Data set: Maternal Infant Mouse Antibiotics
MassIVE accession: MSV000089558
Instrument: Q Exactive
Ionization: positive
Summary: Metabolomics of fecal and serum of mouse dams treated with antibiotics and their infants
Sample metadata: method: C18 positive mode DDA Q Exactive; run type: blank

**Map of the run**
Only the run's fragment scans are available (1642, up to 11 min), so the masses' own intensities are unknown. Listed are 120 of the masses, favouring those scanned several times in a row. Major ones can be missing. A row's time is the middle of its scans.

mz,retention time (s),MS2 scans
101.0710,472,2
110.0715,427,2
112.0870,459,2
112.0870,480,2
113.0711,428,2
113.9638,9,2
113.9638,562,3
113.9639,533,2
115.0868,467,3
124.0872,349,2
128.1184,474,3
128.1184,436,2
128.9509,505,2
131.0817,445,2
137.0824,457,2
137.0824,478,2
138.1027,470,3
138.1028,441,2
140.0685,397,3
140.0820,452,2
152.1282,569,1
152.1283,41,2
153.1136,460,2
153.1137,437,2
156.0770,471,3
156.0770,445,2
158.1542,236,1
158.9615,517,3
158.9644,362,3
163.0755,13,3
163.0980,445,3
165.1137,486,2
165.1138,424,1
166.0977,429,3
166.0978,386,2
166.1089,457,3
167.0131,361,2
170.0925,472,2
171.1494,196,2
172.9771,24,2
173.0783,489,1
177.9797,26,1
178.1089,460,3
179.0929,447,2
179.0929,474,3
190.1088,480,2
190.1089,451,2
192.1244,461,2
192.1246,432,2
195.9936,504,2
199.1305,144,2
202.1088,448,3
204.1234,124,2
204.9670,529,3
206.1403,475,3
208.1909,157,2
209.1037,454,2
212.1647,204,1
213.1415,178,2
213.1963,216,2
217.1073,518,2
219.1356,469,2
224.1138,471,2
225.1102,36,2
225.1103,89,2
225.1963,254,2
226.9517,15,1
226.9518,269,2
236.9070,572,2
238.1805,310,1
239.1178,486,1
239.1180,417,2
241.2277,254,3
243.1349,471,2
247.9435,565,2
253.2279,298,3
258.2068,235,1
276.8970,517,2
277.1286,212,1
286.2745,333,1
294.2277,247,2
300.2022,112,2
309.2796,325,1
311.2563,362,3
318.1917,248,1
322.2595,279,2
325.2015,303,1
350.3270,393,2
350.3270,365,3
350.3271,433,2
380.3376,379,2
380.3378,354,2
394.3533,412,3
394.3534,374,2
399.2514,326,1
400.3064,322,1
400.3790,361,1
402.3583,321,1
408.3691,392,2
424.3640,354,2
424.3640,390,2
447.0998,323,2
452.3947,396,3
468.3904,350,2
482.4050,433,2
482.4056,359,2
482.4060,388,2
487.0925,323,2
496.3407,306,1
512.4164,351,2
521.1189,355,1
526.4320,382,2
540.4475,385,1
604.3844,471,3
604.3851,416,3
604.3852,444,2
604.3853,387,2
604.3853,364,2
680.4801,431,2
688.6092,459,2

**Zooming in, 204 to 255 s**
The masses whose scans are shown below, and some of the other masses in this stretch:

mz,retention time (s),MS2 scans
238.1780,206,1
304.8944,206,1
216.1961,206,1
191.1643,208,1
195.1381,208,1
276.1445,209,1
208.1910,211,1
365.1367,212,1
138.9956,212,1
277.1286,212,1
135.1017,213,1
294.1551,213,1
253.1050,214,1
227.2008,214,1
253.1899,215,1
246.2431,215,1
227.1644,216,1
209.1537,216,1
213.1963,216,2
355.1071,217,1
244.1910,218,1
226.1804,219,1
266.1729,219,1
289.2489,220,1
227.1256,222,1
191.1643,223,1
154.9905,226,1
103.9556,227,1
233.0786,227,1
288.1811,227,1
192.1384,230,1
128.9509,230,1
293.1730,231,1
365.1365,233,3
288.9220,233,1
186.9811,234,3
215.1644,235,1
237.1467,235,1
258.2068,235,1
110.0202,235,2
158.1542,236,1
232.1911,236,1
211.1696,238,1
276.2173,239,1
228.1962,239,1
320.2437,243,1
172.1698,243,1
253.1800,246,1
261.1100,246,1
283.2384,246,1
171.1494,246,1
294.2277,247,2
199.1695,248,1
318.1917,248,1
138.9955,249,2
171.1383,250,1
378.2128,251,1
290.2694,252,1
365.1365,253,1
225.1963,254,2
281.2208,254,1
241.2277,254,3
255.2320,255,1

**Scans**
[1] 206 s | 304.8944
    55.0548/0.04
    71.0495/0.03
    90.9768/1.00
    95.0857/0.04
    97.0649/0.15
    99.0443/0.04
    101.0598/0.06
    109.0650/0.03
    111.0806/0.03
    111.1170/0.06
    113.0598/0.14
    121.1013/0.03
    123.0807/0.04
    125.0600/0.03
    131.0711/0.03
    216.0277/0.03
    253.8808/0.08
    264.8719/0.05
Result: Likely inorganic or metal-containing ion.

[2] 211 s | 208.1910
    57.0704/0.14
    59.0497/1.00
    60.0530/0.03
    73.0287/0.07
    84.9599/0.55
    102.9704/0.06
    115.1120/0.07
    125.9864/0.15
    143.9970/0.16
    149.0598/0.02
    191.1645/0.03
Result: Ion C10H26NO3+, likely [M+NH4]+ of C10H22O3; structure open. Likely class: Organooxygen compounds.
Annotated peaks: 57.0704 = C4H9+; 59.0497 = C3H7O+; 73.0287 = C3H5O2+; 115.1120 = C7H15O+
Candidates for C10H22O3 [M+NH4]+, with the chance of each: 1-(1-butoxypropan-2-yloxy)propan-2-ol, CCCCOCC(C)OCC(C)O 0.13; CCCCOCCCOCCOC (in silico) 0.13; something else 0.74

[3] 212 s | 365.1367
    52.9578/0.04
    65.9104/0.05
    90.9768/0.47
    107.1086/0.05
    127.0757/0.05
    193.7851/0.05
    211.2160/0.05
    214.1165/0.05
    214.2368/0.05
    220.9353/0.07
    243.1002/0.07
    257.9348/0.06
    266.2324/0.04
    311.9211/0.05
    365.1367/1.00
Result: Tentative composition C20H22NaO5+. Another ion of the same compound would help confirm this.

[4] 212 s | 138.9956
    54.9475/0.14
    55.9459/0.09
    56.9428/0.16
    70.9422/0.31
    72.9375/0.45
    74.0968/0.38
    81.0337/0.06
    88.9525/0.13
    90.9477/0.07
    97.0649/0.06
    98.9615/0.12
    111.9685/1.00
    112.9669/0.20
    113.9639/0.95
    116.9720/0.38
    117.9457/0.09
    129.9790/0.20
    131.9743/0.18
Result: Likely inorganic or metal-containing ion.

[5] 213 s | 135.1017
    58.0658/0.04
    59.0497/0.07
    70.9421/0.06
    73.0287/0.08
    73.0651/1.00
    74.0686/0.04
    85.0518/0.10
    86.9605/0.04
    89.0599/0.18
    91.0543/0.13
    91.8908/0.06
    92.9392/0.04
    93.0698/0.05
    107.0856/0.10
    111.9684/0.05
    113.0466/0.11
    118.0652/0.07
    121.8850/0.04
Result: [M+H]+ of C6H14O3; best candidate, uncertain: 2-(2-Ethoxyethoxy)ethanol, CCOCCOCCO. Likely class: Organooxygen compounds. This scan alone may not settle the call.
Annotated peaks: 59.0497 = C3H7O+ loss of C3H8O2; 73.0287 = C3H5O2+; 73.0651 = C4H9O+ loss of C2H6O2; 89.0599 = C4H9O2+ loss of C2H6O
Candidates for C6H14O3 [M+H]+, with the chance of each: 2-(2-Ethoxyethoxy)ethanol, CCOCCOCCO 0.64; something else 0.36

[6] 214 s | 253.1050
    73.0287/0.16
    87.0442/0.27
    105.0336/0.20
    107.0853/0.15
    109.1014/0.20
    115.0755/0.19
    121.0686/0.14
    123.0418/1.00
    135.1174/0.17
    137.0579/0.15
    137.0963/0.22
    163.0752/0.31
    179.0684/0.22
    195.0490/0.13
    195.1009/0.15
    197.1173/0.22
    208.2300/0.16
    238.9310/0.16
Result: Ion C11H18NaO5+, likely [M+Na]+ of C11H18O5; structure open. Another ion of the same compound would help confirm this.
Annotated peaks: 73.0287 = C3H5O2+; 87.0442 = C4H7O2+; 105.0336 = C7H5O+; 107.0853 = C8H11+; 109.1014 = C8H13+; 115.0755 = C6H11O2+; 123.0418 = C5H8NaO2+; 135.1174 = C10H15+; 137.0579 = C6H10NaO2+; 137.0963 = C9H13O+; 163.0752 = C10H11O2+; 179.0684 = C8H12NaO3+ loss of C3H6O2

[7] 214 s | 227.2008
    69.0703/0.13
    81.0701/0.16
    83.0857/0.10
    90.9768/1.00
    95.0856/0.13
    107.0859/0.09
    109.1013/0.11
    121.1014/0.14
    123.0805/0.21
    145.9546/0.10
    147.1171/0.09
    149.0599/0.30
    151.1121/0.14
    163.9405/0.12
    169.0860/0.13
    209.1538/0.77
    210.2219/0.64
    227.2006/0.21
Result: Ion C14H27O2+, likely [M+H]+ of C14H26O2; structure open. Much of the strong signal is not assigned to this ion.

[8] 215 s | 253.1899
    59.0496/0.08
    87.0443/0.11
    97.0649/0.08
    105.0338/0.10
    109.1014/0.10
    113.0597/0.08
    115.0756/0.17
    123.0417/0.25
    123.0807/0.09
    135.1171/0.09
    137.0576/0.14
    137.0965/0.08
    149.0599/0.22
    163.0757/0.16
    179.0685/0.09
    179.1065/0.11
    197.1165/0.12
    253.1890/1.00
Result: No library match. Formula: undetermined. Fragments with one fitting formula: 137.0965 C9H13O+, 135.1171 C10H15+, 123.0807 C8H11O+, 115.0756 C6H11O2+, 113.0597 C6H9O2+, 109.1014 C8H13+, 97.0649 C6H9O+, 87.0443 C4H7O2+, 59.0496 C3H7O+.

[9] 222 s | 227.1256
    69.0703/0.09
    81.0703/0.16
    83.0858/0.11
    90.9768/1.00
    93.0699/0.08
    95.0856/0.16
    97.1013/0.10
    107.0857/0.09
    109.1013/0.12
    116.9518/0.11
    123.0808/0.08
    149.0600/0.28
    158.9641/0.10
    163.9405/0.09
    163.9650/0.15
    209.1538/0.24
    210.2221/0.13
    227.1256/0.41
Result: Tentative composition C10H20NaO4+. This spectrum alone may not be enough to confirm it. Much of the strong signal is not assigned to this ion.

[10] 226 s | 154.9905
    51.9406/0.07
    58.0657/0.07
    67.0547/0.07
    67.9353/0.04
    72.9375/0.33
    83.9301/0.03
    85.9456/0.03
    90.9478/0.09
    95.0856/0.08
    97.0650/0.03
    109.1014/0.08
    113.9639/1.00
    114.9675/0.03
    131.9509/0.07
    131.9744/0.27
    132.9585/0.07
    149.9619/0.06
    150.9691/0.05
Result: Likely inorganic or metal-containing ion.

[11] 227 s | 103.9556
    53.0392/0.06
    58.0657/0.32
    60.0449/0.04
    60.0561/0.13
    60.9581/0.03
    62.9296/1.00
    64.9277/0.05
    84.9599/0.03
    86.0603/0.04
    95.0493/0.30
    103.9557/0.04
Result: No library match. Formula: undetermined.

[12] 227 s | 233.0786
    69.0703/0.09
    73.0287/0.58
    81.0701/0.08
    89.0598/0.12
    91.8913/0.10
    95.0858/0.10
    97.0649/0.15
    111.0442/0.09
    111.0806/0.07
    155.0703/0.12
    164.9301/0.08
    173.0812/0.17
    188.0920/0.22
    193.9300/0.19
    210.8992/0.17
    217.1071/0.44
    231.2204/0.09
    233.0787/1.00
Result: Composition C11H14NaO4+; not identified further. Another ion of the same compound would help confirm this.

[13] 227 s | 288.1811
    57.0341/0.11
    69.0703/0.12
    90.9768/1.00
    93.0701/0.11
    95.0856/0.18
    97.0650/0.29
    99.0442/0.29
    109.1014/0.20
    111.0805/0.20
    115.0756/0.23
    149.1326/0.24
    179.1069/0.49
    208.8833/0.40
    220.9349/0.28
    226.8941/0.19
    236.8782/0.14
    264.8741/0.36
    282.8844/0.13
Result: Tentative composition C14H26NO5+.
Annotated peaks: 57.0341 = C3H5O+; 69.0703 = C5H9+; 93.0701 = C7H9+; 95.0856 = C7H11+; 97.0650 = C6H9O+; 99.0442 = C5H7O2+; 109.1014 = C8H13+; 111.0805 = C7H11O+; 115.0756 = C6H11O2+; 149.1326 = C11H17+; 179.1069 = C11H15O2+

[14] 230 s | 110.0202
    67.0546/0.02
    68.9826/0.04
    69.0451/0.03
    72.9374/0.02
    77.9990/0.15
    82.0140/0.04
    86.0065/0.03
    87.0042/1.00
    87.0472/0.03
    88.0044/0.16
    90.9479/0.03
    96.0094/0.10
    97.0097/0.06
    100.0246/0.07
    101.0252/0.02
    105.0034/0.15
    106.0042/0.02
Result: Likely inorganic or metal-containing ion.

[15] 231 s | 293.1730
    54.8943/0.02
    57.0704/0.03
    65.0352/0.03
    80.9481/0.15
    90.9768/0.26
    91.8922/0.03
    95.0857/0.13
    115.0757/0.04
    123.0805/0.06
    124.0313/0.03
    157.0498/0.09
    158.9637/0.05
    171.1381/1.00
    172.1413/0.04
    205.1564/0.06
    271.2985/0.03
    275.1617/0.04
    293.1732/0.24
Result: Tentative composition C15H26NaO4+. This spectrum alone may not be enough to confirm it.
Annotated peaks: 95.0857 = C7H11+; 123.0805 = C8H11O+; 157.0498 = C7H9O4+; 171.1381 = C10H19O2+; 205.1564 = C12H22NaO+ loss of C3H4O3; 275.1617 = C15H24NaO3+ loss of H2O; 293.1732 = precursor

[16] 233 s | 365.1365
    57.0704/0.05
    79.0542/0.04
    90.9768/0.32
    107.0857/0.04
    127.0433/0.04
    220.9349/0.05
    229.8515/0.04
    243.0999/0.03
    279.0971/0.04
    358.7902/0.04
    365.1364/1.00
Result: Tentative composition C20H22NaO5+. Another ion of the same compound would help confirm this.

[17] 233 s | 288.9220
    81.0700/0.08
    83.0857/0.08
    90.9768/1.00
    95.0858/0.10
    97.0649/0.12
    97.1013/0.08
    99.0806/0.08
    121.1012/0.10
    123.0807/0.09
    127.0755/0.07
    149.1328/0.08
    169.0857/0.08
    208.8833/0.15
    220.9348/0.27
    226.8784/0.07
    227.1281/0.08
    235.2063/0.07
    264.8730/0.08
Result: Likely inorganic or metal-containing ion. This scan alone may not settle the call.

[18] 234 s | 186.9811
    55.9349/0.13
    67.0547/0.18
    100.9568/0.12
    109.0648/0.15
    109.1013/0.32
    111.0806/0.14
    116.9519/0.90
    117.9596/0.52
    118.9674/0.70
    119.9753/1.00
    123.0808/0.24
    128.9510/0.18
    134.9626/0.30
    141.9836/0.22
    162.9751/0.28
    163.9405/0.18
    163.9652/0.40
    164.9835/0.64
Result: Likely inorganic or metal-containing ion.

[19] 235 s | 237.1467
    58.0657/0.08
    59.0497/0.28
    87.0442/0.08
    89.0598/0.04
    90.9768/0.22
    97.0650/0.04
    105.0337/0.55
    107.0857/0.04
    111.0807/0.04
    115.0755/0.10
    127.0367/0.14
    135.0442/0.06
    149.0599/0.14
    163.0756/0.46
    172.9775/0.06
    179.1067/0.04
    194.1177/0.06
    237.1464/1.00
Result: Composition C12H22NaO3+; not identified further. Another ion of the same compound would help confirm this.

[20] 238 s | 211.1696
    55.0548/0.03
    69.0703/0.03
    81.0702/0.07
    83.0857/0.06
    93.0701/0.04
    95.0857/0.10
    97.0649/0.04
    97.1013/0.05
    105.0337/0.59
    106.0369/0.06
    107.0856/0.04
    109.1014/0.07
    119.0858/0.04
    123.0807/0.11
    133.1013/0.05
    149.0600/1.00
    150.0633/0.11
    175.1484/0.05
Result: Composition C13H23O2+; not identified further. This scan alone may not settle the call. Much of the strong signal is not assigned to this ion.

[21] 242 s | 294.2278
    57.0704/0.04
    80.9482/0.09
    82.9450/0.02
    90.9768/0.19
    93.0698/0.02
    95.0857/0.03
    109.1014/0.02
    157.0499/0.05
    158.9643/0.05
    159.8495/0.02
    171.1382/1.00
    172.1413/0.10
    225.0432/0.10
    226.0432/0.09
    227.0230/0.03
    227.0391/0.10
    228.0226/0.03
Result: Ion C14H32NO5+, likely [M+NH4]+ of C14H28O5; structure open. Much of the strong signal is not assigned to this ion.

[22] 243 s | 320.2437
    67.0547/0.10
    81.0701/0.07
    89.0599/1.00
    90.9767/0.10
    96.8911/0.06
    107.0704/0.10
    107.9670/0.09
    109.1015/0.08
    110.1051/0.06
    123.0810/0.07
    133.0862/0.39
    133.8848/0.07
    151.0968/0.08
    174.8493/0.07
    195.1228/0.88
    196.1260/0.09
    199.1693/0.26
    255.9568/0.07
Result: Ion C16H34NO5+, likely [M+NH4]+ of C16H30O5; structure open.
Annotated peaks: 67.0547 = C5H7+; 81.0701 = C6H9+; 89.0599 = C4H9O2+; 107.0704 = C4H11O3+; 109.1015 = C8H13+; 123.0810 = C8H11O+; 133.0862 = C6H13O3+; 151.0968 = C6H15O4+; 195.1228 = C8H19O5+; 199.1693 = C12H23O2+
Candidates for C16H30O5 [M+NH4]+, with the chance of each: 2-[2-[2-(2-octa-2,7-dienoxyethoxy)ethoxy]ethoxy]ethanol, C=CCCCC=CCOCCOCCOCCOCCO 0.17; OCCOCCOCCOCCOC1CCC=CCCC1 (in silico) 0.04; something else 0.79

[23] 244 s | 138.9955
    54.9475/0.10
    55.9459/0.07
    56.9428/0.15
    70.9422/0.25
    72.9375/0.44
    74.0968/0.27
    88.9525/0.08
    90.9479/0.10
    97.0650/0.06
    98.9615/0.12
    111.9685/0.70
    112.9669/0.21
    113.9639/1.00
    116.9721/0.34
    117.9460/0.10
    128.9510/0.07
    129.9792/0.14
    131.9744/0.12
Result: Likely inorganic or metal-containing ion.

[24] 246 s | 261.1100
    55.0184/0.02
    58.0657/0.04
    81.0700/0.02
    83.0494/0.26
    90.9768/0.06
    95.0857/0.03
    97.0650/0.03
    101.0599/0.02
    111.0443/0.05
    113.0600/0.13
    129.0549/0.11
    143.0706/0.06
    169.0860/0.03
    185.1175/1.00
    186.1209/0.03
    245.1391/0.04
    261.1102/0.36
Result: Ion C13H18NaO4+, likely [M+Na]+ of C13H18O4; structure open. Another ion of the same compound would help confirm this.
Annotated peaks: 83.0494 = C5H7O+; 111.0443 = C6H7O2+; 113.0600 = C6H9O2+; 129.0549 = C6H9O3+; 143.0706 = C7H11O3+; 185.1175 = C10H17O3+ loss of C3HNaO; 261.1102 = precursor

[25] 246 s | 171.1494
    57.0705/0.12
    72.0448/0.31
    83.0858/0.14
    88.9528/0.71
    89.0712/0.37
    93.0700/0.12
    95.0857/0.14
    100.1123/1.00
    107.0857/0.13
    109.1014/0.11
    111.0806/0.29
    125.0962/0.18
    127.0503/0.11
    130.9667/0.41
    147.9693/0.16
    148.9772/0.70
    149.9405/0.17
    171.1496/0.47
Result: Ion C9H19N2O+, likely [M+H]+ of C9H18N2O; structure open. This scan alone may not settle the call.
Annotated peaks: 57.0705 = C4H9+; 72.0448 = C3H6NO+ loss of C6H13N; 83.0858 = C6H11+ loss of C3H8N2O; 89.0712 = C3H9N2O+ loss of C6H10; 93.0700 = C7H9+; 95.0857 = C7H11+ loss of C2H8N2O; 100.1123 = C6H14N+ loss of C3H5NO; 107.0857 = C8H11+; 109.1014 = C8H13+ loss of CH6N2O; 111.0806 = C7H11O+ loss of C2H8N2; 125.0962 = C8H13O+ loss of CH6N2; 171.1496 = precursor

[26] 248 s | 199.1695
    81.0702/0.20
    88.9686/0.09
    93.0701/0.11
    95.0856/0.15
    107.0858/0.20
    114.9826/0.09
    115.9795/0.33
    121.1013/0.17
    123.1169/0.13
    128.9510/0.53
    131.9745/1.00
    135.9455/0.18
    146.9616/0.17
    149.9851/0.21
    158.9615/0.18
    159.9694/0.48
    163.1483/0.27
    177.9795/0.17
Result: Ion C12H23O2+, likely [M+H]+ of C12H22O2; structure open. Much of the strong signal is not assigned to this ion.

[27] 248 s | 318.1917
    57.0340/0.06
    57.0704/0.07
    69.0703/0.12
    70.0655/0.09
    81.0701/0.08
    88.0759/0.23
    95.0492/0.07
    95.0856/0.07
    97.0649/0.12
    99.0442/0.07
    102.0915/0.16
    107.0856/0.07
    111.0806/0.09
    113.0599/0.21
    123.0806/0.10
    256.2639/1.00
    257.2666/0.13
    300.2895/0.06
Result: Tentative composition C15H28NO6+. This scan alone may not settle the call.

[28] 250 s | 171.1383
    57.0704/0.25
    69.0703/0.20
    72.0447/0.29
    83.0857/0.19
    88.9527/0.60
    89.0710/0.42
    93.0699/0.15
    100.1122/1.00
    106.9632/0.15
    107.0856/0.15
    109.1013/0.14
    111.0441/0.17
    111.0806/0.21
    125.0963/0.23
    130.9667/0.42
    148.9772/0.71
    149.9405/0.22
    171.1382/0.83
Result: Ion C10H19O2+, likely [M+H]+ of C10H18O2; structure open. Much of the strong signal is not assigned to this ion.

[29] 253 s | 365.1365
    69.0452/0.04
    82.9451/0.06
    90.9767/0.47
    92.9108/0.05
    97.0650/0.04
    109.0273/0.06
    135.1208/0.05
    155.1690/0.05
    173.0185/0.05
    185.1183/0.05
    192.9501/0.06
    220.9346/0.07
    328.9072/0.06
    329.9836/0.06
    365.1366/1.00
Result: Composition C20H22NaO5+; not identified further. Another ion of the same compound would help confirm this.

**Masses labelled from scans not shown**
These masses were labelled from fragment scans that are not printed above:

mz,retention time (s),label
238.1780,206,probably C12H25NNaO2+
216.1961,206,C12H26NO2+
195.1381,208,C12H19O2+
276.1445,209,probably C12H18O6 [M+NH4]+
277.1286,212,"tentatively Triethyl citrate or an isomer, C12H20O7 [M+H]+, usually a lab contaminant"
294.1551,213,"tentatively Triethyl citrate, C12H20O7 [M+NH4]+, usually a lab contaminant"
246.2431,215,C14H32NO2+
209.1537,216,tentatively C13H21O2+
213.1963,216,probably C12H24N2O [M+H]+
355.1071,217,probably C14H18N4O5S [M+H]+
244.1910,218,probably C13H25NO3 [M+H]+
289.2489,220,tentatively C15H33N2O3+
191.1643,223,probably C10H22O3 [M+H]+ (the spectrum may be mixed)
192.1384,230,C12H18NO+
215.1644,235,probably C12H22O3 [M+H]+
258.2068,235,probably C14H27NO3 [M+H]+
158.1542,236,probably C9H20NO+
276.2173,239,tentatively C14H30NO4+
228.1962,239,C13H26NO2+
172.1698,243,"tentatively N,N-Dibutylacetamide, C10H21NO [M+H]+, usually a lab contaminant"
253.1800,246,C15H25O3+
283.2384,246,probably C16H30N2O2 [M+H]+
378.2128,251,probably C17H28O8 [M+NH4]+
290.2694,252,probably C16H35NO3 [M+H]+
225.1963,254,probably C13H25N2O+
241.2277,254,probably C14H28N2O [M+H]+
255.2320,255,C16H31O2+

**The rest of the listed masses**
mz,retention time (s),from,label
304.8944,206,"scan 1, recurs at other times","probably an inorganic or metal-containing ion (perhaps background, or a peak's tail)"
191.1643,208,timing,probably [M+H]+ of the molecule that gives 208.1910 (C10H22O3)
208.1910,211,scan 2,probably C10H22O3 [M+NH4]+
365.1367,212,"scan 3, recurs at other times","tentatively C20H22NaO5+ (perhaps background, or a peak's tail)"
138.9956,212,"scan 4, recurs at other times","probably an inorganic or metal-containing ion (perhaps background, or a peak's tail)"
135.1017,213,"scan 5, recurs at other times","tentatively 2-(2-Ethoxyethoxy)ethanol, C6H14O3 [M+H]+, usually a lab contaminant (perhaps background, or a peak's tail)"
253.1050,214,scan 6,probably C11H18O5 [M+Na]+
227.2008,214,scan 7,probably C14H26O2 [M+H]+ (the spectrum may be mixed)
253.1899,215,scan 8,unlabelled
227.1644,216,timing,probably [M+H-NH3]+ of the molecule that gives 244.1910 (C13H25NO3)
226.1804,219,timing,probably [M+H-H2O]+ of the molecule that gives 244.1910 (C13H25NO3)
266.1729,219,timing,probably [M+Na]+ of the molecule that gives 244.1910 (C13H25NO3)
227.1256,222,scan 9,tentatively C10H20NaO4+ (the spectrum may be mixed)
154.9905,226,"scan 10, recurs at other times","probably an inorganic or metal-containing ion (perhaps background, or a peak's tail)"
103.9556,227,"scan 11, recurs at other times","unlabelled (perhaps background, or a peak's tail)"
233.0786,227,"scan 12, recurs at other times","probably C11H14NaO4+ (perhaps background, or a peak's tail)"
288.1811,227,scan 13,tentatively C14H26NO5+
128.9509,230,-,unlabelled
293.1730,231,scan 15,tentatively C15H26NaO4+
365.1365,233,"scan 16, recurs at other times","tentatively C20H22NaO5+ (perhaps background, or a peak's tail)"
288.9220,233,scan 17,probably an inorganic or metal-containing ion
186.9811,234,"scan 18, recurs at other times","probably an inorganic or metal-containing ion (perhaps background, or a peak's tail)"
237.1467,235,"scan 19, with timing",probably [M+Na]+ of the molecule that gives 215.1644 (C12H22O3)
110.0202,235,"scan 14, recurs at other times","probably an inorganic or metal-containing ion (perhaps background, or a peak's tail)"
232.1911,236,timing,probably [M+NH4]+ of the molecule that gives 215.1644 (C12H22O3)
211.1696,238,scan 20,probably C13H23O2+ (the spectrum may be mixed)
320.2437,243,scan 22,probably C16H30O5 [M+NH4]+
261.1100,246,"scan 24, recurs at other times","probably C13H18O4 [M+Na]+ (perhaps background, or a peak's tail)"
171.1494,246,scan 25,probably C9H18N2O [M+H]+
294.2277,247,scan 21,probably C14H28O5 [M+NH4]+ (the spectrum may be mixed)
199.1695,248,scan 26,probably C12H22O2 [M+H]+ (the spectrum may be mixed)
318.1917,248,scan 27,tentatively C15H28NO6+
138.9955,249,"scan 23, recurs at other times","probably an inorganic or metal-containing ion (perhaps background, or a peak's tail)"
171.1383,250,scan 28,probably C10H18O2 [M+H]+ (the spectrum may be mixed)
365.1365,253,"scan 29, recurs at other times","probably C20H22NaO5+ (perhaps background, or a peak's tail)"
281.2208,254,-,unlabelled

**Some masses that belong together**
- At 211 s, 2 masses probably come from one molecule, C10H22O3: 208.1910 [M+NH4]+ and 191.1643 [M+H]+.
- At 218 s, 4 masses probably come from one molecule, C13H25NO3: 244.1910 [M+H]+, 266.1729 [M+Na]+, 226.1804 [M+H-H2O]+ and 227.1644 [M+H-NH3]+.
- At 235 s, 3 masses probably come from one molecule, C12H22O3: 215.1644 [M+H]+, 237.1467 [M+Na]+ and 232.1911 [M+NH4]+.